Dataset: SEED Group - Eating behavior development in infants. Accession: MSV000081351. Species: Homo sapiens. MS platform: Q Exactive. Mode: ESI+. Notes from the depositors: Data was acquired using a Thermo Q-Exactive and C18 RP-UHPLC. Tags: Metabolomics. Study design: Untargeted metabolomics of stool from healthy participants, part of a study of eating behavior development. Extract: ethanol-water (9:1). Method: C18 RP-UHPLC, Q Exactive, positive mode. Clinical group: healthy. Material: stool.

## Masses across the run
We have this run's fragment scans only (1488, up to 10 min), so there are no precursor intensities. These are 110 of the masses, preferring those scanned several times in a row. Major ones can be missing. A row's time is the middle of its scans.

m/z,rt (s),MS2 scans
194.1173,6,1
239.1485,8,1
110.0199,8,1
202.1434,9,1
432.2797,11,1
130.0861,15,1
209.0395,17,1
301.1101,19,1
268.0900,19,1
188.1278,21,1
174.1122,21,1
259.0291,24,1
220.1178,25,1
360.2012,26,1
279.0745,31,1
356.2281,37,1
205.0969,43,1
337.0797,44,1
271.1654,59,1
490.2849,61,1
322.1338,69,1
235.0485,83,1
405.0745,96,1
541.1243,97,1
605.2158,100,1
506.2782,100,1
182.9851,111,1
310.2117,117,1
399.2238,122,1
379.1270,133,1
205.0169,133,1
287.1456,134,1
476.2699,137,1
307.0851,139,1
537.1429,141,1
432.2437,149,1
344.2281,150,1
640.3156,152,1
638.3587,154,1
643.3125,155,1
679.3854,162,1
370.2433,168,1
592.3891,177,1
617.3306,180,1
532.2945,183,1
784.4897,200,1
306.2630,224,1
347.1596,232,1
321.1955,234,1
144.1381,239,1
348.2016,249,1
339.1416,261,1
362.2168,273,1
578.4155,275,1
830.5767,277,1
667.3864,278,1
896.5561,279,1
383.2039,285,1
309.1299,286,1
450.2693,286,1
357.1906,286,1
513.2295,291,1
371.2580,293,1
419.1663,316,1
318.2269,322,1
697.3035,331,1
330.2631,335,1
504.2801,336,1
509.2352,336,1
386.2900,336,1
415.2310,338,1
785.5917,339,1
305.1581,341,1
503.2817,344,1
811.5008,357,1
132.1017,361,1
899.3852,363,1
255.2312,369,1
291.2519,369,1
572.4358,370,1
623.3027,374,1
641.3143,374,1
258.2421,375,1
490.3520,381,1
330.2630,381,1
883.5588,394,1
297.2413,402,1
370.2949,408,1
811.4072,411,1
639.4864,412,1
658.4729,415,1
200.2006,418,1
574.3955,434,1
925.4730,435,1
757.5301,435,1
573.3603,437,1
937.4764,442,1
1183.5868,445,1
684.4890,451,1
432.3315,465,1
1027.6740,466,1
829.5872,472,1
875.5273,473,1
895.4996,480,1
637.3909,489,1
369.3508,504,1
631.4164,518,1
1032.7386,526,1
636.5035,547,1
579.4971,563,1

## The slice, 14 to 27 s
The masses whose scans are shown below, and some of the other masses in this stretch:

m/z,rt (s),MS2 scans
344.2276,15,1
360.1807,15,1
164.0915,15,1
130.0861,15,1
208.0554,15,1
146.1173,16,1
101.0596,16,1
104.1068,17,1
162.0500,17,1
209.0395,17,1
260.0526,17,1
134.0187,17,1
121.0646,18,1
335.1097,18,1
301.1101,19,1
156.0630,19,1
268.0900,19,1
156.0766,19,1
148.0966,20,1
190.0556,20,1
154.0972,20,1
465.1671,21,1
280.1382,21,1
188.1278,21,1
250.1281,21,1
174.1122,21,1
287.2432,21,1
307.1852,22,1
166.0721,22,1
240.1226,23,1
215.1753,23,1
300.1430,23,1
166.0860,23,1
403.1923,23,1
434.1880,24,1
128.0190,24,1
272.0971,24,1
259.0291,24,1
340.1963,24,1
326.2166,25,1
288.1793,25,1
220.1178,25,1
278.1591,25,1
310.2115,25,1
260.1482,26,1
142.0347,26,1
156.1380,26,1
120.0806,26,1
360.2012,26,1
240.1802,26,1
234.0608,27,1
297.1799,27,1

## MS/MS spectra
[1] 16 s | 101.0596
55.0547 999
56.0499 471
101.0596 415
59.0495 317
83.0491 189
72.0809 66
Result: Composition C5H9O2+; not identified further.
Peaks:
101.0596 = C5H9O2+ (precursor)
83.0491 = C5H7O+ loss of H2O
59.0495 = C3H7O+ loss of C2H2O
55.0547 = C4H7+ loss of CH2O2

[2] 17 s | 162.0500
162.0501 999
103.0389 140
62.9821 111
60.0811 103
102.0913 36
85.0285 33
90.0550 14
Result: Low-mass fragments fit 90.0550 C3H8NO2+.

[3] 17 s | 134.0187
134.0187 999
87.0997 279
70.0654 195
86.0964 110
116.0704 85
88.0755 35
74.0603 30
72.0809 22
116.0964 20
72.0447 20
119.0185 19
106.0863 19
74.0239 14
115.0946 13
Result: Unknown.

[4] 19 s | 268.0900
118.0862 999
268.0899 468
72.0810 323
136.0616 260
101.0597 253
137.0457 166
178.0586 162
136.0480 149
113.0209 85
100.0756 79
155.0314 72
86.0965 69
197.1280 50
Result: Composition C9H15N3NaO5+; not identified further. This ion alone may not settle the call.
Peaks:
268.0899 = C9H15N3NaO5+ (precursor)
178.0586 = C6H9N3NaO2+ loss of C3H6O3
155.0314 = C5H8NaO4+ loss of C4H7N3O
136.0480 = C4H7N3NaO+ loss of C5H8O4
118.0862 = C5H12NO2+ loss of C4H3N2NaO3
113.0209 = C3H6NaO3+ loss of C6H9N3O2
101.0597 = C5H9O2+ loss of C4H6N3NaO3
100.0756 = C5H10NO+ loss of C4H5N2NaO4
86.0965 = C5H12N+ loss of C4H3N2NaO5
72.0810 = C4H10N+ loss of C5H5N2NaO5

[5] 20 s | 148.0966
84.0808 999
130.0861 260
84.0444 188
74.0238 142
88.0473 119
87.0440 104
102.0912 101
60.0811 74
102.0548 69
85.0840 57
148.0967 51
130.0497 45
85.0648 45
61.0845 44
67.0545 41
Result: Composition C6H14NO3+; not identified further. Likely class: Carboxylic acids and derivatives.
Peaks:
148.0967 = C6H14NO3+ (precursor)
130.0861 = C6H12NO2+ loss of H2O
102.0912 = C5H12NO+ loss of CH2O2
102.0548 = C4H8NO2+ loss of C2H6O
87.0440 = C4H7O2+ loss of C2H7NO
85.0648 = C5H9O+ loss of CH5NO2
84.0808 = C5H10N+ loss of CH2O2 + H2O
84.0444 = C4H6NO+
74.0238 = C2H4NO2+ loss of C4H10O
67.0545 = C5H7+
60.0811 = C3H10N+ loss of C3H4O3

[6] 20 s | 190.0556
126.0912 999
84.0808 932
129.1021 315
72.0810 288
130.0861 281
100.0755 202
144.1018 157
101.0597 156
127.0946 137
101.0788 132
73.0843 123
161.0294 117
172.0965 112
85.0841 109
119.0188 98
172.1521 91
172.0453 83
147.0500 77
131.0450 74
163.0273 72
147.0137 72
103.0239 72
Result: Unknown.

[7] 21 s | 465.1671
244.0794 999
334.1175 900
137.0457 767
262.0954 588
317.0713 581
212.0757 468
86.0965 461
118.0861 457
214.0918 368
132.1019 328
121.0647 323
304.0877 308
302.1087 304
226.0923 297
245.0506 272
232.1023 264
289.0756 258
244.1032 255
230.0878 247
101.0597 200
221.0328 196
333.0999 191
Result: Best ion formula, uncertain: C16H30N2NaO12+. A better scan would help confirm this.
Peaks:
317.0713 = C9H17O12+ loss of C7H13N2Na
304.0877 = C8H18NO11+ loss of C8H12NNaO
302.1087 = C9H20NO10+ loss of C7H10NNaO2
289.0756 = C8H17O11+ loss of C8H13N2NaO
262.0954 = C13H14N2O4+•
245.0506 = C6H13O10+
244.1032 = C7H18NO8+
244.0794 = C8H15NNaO6+
230.0878 = C6H16NO8+
226.0923 = C7H16NO7+
214.0918 = C6H16NO7+
212.0757 = C6H14NO7+
132.1019 = C6H14NO2+
121.0647 = C8H9O+
118.0861 = C5H12NO2+
101.0597 = C5H9O2+
86.0965 = C5H12N+

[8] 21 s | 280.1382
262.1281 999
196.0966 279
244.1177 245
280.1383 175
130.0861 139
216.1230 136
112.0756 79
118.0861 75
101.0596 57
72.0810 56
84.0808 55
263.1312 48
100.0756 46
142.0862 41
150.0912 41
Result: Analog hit: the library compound | CC(CO)NC(C=O)C(O)C(O)C(O)CO | [M+H]+ | delta +42.0106 | +C2H2O. So [M+H]+ of C11H21NO7. The link is tentative.
Peaks:
280.1383 = C11H22NO7+ (precursor)
262.1281 = C11H20NO6+ loss of H2O
244.1177 = C11H18NO5+ loss of 2 H2O
216.1230 = C10H18NO4+ loss of CH2O2 + H2O
196.0966 = C10H14NO3+
142.0862 = C7H12NO2+ loss of C4H10O5
130.0861 = C6H12NO2+ loss of C5H10O5
118.0861 = C5H12NO2+ loss of C6H10O5
112.0756 = C6H10NO+ loss of C5H12O6
100.0756 = C5H10NO+ loss of C6H12O6
84.0808 = C5H10N+ loss of C6H12O7

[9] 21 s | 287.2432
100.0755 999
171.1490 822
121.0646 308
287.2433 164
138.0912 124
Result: [M+H]+ of C14H30N4O2; best candidate, uncertain: N1,N12-Diacetylspermine, CC(=O)NCCCNCCCCNCCCNC(C)=O.
Peaks:
287.2433 = C14H31N4O2+ (precursor)
171.1490 = C9H19N2O+ loss of C5H12N2O
138.0912 = C8H12NO+
121.0646 = C8H9O+
100.0755 = C5H10NO+ loss of C9H21N3O
Chance of each structure for C14H30N4O2 [M+H]+:
64% N1,N12-Diacetylspermine, CC(=O)NCCCNCCCCNCCCNC(C)=O
36% not listed

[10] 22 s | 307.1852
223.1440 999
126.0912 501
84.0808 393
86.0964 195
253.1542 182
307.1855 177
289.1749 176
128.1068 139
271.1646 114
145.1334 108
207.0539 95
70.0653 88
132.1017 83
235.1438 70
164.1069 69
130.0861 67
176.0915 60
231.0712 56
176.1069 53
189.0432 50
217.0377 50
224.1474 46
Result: Likely formula C13H26N2O6 ([M+H]+, ion C13H27N2O6+).
Peaks:
307.1855 = C13H27N2O6+ (precursor)
289.1749 = C13H25N2O5+ loss of H2O
271.1646 = C13H23N2O4+ loss of 2 H2O
253.1542 = C13H21N2O3+ loss of 3 H2O
235.1438 = C13H19N2O2+
223.1440 = C12H19N2O2+
176.1069 = C11H14NO+
176.0915 = C7H14NO4+ loss of C6H13NO2
164.1069 = C10H14NO+
145.1334 = C7H17N2O+ loss of C6H10O5
132.1017 = C6H14NO2+ loss of C7H13NO4
130.0861 = C6H12NO2+ loss of C7H15NO4
128.1068 = C7H14NO+ loss of C6H13NO5
126.0912 = C7H12NO+ loss of C6H15NO5
86.0964 = C5H12N+
84.0808 = C5H10N+
70.0653 = C4H8N+
Chance of each structure for C13H26N2O6 [M+H]+:
18% CC(=O)NCCCCCNCC(=O)C(O)C(O)C(O)CO (in silico)
3% CC(=O)NCCCCCNC(C=O)C(O)C(O)C(O)CO (in silico)
79% not listed

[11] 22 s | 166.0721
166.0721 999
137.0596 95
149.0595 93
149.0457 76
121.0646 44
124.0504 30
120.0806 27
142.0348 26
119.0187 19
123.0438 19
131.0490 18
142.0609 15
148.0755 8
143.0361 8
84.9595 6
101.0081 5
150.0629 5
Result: Composition C6H8N5O+; not identified further. A better scan would help confirm this.

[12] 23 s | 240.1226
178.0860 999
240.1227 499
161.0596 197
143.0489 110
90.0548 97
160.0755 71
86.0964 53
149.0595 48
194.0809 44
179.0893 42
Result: Likely formula C12H17NO4 ([M+H]+, ion C12H18NO4+).
Peaks:
240.1227 = C12H18NO4+ (precursor)
194.0809 = C10H12NO3+ loss of C2H6O
178.0860 = C10H12NO2+ loss of C2H6O2
161.0596 = C10H9O2+
160.0755 = C10H10NO+
149.0595 = C9H9O2+ loss of C3H9NO2
143.0489 = C10H7O+
90.0548 = C3H8NO2+ loss of C9H10O2
86.0964 = C5H12N+ loss of C7H6O4
Chance of each structure for C12H17NO4 [M+H]+:
19% OCCOCC1NCCc2cc(O)c(O)cc21 (in silico)
81% not listed

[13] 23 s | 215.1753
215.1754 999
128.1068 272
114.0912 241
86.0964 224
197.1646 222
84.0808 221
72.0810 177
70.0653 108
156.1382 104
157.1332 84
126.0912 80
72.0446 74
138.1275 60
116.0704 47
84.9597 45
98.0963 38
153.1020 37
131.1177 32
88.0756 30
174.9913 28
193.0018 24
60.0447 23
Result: Likely formula C11H22N2O2 ([M+H]+, ion C11H23N2O2+).
Peaks:
215.1754 = C11H23N2O2+ (precursor)
197.1646 = C11H21N2O+ loss of H2O
157.1332 = C8H17N2O+ loss of C3H6O
156.1382 = C9H18NO+ loss of C2H5NO
153.1020 = C8H13N2O+
138.1275 = C9H16N+ loss of C2H7NO2
131.1177 = C6H15N2O+ loss of C5H8O
128.1068 = C7H14NO+ loss of C4H9NO
126.0912 = C7H12NO+ loss of C4H11NO
116.0704 = C5H10NO2+ loss of C6H13N
114.0912 = C6H12NO+ loss of C5H11NO
98.0963 = C6H12N+ loss of C5H11NO2
88.0756 = C4H10NO+ loss of C7H13NO
86.0964 = C5H12N+ loss of C6H11NO2
84.0808 = C5H10N+ loss of C6H13NO2
72.0810 = C4H10N+ loss of C7H13NO2
72.0446 = C3H6NO+ loss of C8H17NO
70.0653 = C4H8N+ loss of C7H15NO2
60.0447 = C2H6NO+ loss of C9H17NO

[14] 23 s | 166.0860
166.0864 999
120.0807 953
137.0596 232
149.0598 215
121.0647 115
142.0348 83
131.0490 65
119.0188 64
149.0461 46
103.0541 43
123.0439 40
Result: Composition C9H12NO2+; not identified further.
Peaks:
166.0864 = C9H12NO2+ (precursor)
149.0598 = C9H9O2+ loss of NH3
137.0596 = C8H9O2+ loss of CH3N
131.0490 = C9H7O+ loss of H2O + NH3
123.0439 = C7H7O2+ loss of C2H5N
121.0647 = C8H9O+ loss of CH3NO
120.0807 = C8H10N+ loss of CH2O2
103.0541 = C8H7+ loss of CH5NO2

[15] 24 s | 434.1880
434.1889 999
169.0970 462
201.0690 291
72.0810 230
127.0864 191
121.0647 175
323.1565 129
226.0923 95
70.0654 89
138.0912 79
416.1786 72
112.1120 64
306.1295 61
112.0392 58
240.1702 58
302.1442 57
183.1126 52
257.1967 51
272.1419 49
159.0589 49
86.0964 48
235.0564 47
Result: Likely formula C17H31N5O4S2 ([M+H]+, ion C17H32N5O4S2+).
Peaks:
434.1889 = C17H32N5O4S2+ (precursor)
416.1786 = C17H30N5O3S2+ loss of H2O
323.1565 = C12H27N4O2S2+ loss of C5H5NO2
306.1295 = C12H24N3O2S2+ loss of C5H8N2O2
302.1442 = C15H20N5S+
272.1419 = C12H22N3O2S+ loss of C5H10N2O2S
257.1967 = C12H25N4O2+ loss of C5H7NO2S2
240.1702 = C12H22N3O2+ loss of C5H10N2O2S2
183.1126 = C9H15N2O2+
169.0970 = C8H13N2O2+
159.0589 = C6H11N2OS+
138.0912 = C8H12NO+
127.0864 = C6H11N2O+
121.0647 = C8H9O+
112.1120 = C7H14N+
112.0392 = C5H6NO2+
86.0964 = C5H12N+
72.0810 = C4H10N+
70.0654 = C4H8N+

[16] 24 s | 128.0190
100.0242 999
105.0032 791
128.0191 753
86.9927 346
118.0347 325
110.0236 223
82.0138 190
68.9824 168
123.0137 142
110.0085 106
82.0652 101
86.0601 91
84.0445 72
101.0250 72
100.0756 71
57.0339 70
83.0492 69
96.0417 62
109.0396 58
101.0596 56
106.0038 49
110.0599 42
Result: Reads as magnesium adduct ion (MgC3H6NO3+).

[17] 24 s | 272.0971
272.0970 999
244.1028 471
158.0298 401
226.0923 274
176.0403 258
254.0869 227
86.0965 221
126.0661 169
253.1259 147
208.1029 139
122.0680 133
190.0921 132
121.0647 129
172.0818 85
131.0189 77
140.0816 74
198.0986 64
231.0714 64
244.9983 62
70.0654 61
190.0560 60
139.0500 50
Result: Neutral losses: H2O to 254.0869, CO to 244.1028, CH2O2 to 226.0923. Low-mass fragments fit 140.0816 C6H10N3O+, 139.0500 C6H7N2O2+, 126.0661 C5H8N3O+, 86.0965 C5H12N+, 70.0654 C4H8N+. Possible markers: 86.0965 (leucine or isoleucine immonium).

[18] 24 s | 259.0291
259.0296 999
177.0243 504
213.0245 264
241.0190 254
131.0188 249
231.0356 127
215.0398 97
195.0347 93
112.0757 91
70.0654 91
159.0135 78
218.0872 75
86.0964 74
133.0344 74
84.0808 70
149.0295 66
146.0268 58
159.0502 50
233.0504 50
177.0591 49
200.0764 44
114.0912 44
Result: Formula candidates: C10H12ClN2O2S+, score 0.78. If right, neutral C10H11ClN2O2S, [M+H]+. Assuming C10H12ClN2O2S+: fragment formulas: 241.0190 C10H10ClN2OS+, 231.0356 C9H12ClN2OS+, 215.0398 C9H12ClN2S+, 213.0245 C9H10ClN2S+, 177.0243 C6H10ClN2S+, 146.0268 C5H8NO2S+, 112.0757 C6H10NO+, 84.0808 C5H10N+, 70.0654 C4H8N+. Neutral losses: H2O to 241.0190, CO to 231.0356, CO2 to 215.0398, CH2O2 to 213.0245.

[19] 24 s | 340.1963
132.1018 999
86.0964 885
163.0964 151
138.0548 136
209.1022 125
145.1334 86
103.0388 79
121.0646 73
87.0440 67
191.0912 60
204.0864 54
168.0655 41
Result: Best ion formula, uncertain: C14H30NO8+.
Peaks:
209.1022 = C8H17O6+ loss of C6H13NO2
191.0912 = C8H15O5+ loss of C6H15NO3
168.0655 = C8H10NO3+
163.0964 = C7H15O4+ loss of C7H15NO4
138.0548 = C7H8NO2+
132.1018 = C6H14NO2+
121.0646 = C8H9O+
103.0388 = C4H7O3+
87.0440 = C4H7O2+
86.0964 = C5H12N+

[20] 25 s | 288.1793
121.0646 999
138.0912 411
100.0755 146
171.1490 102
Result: Formula candidates: C14H26NO5+, score 0.19. Low-mass fragments fit 171.1490 C9H19N2O+, 138.0912 C8H12NO+, 100.0755 C5H10NO+.

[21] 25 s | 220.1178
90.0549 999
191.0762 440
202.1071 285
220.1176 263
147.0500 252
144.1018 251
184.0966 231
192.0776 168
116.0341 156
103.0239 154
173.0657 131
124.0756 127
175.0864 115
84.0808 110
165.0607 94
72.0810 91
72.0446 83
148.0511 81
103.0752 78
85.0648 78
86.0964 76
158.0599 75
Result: Tentatively pantothenic acid, CC(C)(CO)C(O)C(=O)NCCC(=O)O or a related isomer (C9H17NO5, [M+H]+).
Peaks:
220.1176 = C9H18NO5+ (precursor)
202.1071 = C9H16NO4+ loss of H2O
184.0966 = C9H14NO3+ loss of 2 H2O
144.1018 = C7H14NO2+ loss of C2H4O3
124.0756 = C7H10NO+
116.0341 = C4H6NO3+ loss of C5H12O2
103.0752 = C5H11O2+ loss of C4H7NO3
90.0549 = C3H8NO2+ loss of C6H10O3
86.0964 = C5H12N+ loss of C4H6O5
85.0648 = C5H9O+ loss of C4H9NO4
84.0808 = C5H10N+ loss of C4H8O5
72.0810 = C4H10N+ loss of C5H8O5
72.0446 = C3H6NO+ loss of C6H12O4
Chance of each structure for C9H17NO5 [M+H]+:
25% pantothenic acid, CC(C)(CO)C(O)C(=O)NCCC(=O)O
5% CC(C)(CO)C(O)C(=O)OCCC(N)=O
70% not listed

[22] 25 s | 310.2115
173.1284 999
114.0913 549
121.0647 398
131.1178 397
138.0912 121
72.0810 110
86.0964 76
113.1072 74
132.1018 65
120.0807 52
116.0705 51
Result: Best ion formula, uncertain: C16H28N3O3+. A better scan would help confirm this.
Peaks:
173.1284 = C8H17N2O2+ loss of C8H11NO
138.0912 = C8H12NO+ loss of C8H16N2O2
132.1018 = C6H14NO2+ loss of C10H14N2O
131.1178 = C6H15N2O+ loss of C10H13NO2
121.0647 = C8H9O+ loss of C8H19N3O2
120.0807 = C8H10N+ loss of C8H18N2O3
116.0705 = C5H10NO2+ loss of C11H18N2O
114.0913 = C6H12NO+ loss of C10H16N2O2
113.1072 = C6H13N2+ loss of C10H15NO3
86.0964 = C5H12N+
72.0810 = C4H10N+

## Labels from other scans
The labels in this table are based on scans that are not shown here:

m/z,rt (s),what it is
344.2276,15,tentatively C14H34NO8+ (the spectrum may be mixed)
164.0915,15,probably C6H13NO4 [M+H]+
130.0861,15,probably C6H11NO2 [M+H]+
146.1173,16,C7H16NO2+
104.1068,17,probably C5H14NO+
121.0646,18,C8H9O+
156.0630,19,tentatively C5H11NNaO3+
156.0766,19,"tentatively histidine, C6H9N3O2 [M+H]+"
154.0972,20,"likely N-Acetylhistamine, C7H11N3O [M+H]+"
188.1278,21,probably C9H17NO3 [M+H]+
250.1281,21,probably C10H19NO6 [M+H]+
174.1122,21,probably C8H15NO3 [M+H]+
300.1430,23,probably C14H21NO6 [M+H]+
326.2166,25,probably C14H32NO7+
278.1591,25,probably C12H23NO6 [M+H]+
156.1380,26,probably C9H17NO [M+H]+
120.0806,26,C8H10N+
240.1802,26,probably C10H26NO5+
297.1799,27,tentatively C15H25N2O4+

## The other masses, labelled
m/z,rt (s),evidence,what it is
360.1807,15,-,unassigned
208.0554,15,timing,probably [M+2Na-H]+ of the molecule that gives 164.0915 (C6H13NO4)
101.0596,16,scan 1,C5H9O2+
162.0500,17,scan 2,unassigned
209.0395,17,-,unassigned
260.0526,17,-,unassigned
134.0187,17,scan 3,unassigned
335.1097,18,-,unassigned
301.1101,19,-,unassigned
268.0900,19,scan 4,probably C9H15N3NaO5+
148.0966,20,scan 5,C6H14NO3+
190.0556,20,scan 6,unassigned
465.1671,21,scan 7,tentatively C16H30N2NaO12+
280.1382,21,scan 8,probably C11H21NO7 [M+H]+
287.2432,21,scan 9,"tentatively N1,N12-Diacetylspermine, C14H30N4O2 [M+H]+"
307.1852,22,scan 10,probably C13H26N2O6 [M+H]+
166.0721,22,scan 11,probably C6H8N5O+
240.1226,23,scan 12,probably C12H17NO4 [M+H]+
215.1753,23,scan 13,probably C11H22N2O2 [M+H]+
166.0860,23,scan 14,C9H12NO2+
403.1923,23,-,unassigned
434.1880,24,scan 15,probably C17H31N5O4S2 [M+H]+
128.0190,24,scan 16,probably a magnesium adduct ion
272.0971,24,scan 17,unassigned
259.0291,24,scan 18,unassigned
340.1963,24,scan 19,tentatively C14H30NO8+
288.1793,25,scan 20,unassigned
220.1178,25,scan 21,"tentatively pantothenic acid or an isomer, C9H17NO5 [M+H]+"
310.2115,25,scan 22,tentatively C16H28N3O3+
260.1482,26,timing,probably [M+H-H2O]+ of the molecule that gives 278.1591 (C12H23NO6)
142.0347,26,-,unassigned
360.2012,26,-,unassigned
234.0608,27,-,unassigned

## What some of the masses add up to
- At 15 s, 2 masses probably come from one molecule, C6H13NO4: 164.0915 [M+H]+ and 208.0554 [M+2Na-H]+.
- At 25 s, 2 masses probably come from one molecule, C12H23NO6: 278.1591 [M+H]+ and 260.1482 [M+H-H2O]+.